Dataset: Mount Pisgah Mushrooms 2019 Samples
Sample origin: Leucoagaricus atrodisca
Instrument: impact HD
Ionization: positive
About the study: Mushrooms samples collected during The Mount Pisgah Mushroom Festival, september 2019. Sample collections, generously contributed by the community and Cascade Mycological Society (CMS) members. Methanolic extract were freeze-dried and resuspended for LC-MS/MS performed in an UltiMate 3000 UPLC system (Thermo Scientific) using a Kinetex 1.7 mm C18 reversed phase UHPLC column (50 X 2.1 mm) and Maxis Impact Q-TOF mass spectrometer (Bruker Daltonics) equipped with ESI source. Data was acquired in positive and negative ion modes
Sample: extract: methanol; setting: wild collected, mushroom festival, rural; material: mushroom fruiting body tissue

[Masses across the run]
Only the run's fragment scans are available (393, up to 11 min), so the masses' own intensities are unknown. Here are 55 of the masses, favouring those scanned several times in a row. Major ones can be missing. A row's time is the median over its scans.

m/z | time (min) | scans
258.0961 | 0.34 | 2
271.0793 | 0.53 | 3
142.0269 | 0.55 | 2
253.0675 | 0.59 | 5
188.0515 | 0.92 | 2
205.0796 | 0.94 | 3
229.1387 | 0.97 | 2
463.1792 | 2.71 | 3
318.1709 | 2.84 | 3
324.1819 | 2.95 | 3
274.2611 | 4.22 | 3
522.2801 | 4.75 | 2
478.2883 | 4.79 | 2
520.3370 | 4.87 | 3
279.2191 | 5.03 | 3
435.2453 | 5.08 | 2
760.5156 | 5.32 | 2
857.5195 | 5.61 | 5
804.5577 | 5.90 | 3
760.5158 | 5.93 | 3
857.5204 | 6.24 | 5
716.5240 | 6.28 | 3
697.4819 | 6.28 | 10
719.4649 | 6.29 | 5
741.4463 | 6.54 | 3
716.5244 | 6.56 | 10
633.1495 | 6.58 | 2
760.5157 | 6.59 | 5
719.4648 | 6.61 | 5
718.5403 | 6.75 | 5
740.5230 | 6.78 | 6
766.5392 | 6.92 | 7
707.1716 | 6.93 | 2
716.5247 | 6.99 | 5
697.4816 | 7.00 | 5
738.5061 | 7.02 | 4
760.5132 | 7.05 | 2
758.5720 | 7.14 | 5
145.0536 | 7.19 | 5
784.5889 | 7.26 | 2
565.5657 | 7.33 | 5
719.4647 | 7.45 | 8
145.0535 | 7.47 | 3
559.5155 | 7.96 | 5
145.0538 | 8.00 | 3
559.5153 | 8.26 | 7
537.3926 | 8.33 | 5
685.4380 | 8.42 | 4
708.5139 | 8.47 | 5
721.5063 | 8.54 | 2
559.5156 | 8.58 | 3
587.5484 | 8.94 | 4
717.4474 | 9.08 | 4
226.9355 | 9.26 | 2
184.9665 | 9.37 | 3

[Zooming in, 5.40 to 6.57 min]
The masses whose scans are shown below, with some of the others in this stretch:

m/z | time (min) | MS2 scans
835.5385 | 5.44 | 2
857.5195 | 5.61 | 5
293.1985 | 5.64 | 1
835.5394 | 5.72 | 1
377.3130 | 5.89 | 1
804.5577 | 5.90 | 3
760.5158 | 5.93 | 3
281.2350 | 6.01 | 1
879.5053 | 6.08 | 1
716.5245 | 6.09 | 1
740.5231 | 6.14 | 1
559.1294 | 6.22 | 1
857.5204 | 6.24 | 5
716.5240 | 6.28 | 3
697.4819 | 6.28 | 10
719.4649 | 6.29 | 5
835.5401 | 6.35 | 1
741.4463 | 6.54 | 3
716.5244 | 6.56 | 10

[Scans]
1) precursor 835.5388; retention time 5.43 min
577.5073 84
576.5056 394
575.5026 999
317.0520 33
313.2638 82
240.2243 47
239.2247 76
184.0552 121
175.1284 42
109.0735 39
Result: Ion formula probably C43H80O13P+. This scan alone may not settle the call.
Peak assignments: 575.5026 C37H67O4+

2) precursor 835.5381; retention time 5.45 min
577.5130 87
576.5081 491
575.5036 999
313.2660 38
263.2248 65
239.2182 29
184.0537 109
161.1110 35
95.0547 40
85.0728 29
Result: Ion formula probably C43H80O13P+. This scan alone may not settle the call.
Peak assignments: 575.5036 C37H67O4+

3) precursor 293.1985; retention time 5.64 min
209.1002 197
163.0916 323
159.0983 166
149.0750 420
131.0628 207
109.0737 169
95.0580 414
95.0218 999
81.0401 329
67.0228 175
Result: No annotation.

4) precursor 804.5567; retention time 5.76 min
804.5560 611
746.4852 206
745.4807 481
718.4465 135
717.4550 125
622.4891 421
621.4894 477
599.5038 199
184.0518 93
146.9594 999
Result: Ion formula probably C44H80NNaO8P+. This scan alone may not settle the call.
Peak assignments: 621.4894 C41H65O4+; 745.4807 C41H71NaO8P+; 804.5560 C44H80NNaO8P+ precursor

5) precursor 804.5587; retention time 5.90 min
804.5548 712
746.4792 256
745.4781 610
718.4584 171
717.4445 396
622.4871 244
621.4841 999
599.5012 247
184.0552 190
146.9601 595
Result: Tentatively the lipid PC 36:4 (C44H80NO8P, [M+Na]+).
Peak assignments: 717.4445 C39H67NaO8P+; 718.4584 C39H68NaO8P+•; 745.4781 C41H71NaO8P+; 804.5548 C44H80NNaO8P+ precursor

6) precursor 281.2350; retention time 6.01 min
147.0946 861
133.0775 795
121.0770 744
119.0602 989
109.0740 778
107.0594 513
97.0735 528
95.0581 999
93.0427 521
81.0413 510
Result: Not annotated.

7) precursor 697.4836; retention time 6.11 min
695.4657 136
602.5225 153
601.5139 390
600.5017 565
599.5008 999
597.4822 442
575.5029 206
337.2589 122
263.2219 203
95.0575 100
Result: Likely formula C39H69O8P ([M+H]+, ion C39H70O8P+).

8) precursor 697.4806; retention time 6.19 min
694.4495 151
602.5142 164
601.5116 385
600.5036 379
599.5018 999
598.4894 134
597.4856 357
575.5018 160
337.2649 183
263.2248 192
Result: Likely formula C39H69O8P ([M+H]+, ion C39H70O8P+).

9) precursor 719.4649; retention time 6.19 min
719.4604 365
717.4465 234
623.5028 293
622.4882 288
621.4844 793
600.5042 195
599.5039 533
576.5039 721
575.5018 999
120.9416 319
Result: Comes out with scan 7, and the two masses fit one molecule, C39H69O8P, as [M+H]+ there and [M+Na]+ here. So this ion is probably C39H69NaO8P+.

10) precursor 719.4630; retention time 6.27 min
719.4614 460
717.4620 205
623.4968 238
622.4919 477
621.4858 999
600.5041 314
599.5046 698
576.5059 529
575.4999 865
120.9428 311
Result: Appears at about the same time as scan 7, and together they fit one molecule, C39H69O8P, as [M+H]+ there and [M+Na]+ here. That would make the ion C39H69NaO8P+.

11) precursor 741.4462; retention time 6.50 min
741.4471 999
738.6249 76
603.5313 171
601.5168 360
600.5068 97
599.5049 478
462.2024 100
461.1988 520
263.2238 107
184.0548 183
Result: Unknown.

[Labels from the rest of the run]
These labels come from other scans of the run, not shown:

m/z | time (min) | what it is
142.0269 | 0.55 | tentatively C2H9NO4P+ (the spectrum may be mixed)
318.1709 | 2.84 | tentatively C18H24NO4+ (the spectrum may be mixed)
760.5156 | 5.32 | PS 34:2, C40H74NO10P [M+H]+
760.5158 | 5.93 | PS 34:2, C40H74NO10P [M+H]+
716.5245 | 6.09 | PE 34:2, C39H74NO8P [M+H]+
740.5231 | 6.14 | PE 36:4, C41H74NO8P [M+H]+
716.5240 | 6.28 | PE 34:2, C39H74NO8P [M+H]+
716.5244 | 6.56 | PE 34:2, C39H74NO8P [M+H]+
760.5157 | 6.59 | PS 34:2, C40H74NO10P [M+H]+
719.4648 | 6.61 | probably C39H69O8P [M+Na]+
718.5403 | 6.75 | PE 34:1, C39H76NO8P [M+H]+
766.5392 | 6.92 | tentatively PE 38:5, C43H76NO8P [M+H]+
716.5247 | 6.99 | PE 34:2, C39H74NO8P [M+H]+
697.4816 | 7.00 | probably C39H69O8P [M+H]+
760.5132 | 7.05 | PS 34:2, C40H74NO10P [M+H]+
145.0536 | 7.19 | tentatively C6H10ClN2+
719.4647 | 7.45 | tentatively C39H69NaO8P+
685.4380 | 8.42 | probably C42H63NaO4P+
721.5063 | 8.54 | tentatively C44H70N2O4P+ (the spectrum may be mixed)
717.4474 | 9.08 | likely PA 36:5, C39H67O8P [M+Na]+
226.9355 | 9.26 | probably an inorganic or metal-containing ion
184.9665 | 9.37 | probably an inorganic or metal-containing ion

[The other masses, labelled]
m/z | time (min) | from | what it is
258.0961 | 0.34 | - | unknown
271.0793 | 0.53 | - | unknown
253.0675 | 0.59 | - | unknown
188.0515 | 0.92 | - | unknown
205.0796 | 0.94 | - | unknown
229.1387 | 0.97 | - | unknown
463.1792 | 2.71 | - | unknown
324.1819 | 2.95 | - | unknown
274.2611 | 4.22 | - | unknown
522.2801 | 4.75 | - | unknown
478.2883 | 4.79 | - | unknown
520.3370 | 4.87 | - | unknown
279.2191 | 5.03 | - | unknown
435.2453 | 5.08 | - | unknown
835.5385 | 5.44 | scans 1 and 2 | tentatively C43H80O13P+
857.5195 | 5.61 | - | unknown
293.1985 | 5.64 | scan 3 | unknown
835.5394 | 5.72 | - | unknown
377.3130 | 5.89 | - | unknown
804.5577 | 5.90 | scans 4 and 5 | tentatively PC 36:4, C44H80NO8P [M+Na]+
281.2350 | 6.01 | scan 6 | unknown
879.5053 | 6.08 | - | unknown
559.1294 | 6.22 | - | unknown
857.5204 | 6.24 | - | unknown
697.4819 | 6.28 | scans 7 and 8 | probably C39H69O8P [M+H]+
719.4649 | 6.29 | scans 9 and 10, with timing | probably [M+Na]+ of the molecule that gives 697.4819 (C39H69O8P)
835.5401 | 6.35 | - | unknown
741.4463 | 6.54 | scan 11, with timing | probably [M+2Na-H]+ of the molecule that gives 719.4648 (C39H69O8P)
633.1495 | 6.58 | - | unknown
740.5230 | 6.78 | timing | probably [M+Na]+ of the molecule that gives 718.5403 (PE 34:1)
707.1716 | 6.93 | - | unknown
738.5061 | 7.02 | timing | probably [M+Na]+ of the molecule that gives 716.5247 (PE 34:2)
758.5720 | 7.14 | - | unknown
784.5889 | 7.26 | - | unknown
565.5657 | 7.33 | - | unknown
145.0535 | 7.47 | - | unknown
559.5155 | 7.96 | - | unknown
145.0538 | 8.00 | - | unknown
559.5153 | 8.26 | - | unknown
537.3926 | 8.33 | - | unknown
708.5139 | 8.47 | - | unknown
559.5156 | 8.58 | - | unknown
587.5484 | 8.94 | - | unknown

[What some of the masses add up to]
- At 6.28 min, 2 masses probably come from one molecule, C39H69O8P: 697.4819 [M+H]+ and 719.4649 [M+Na]+.
- At 6.61 min, 2 masses probably come from one molecule, C39H69O8P: 719.4648 [M+Na]+ and 741.4463 [M+2Na-H]+.
- At 6.75 min, 2 masses probably come from one molecule, PE 34:1 (C39H76NO8P): 718.5403 [M+H]+ and 740.5230 [M+Na]+.
- At 6.99 min, 2 masses probably come from one molecule, PE 34:2 (C39H74NO8P): 716.5247 [M+H]+ and 738.5061 [M+Na]+.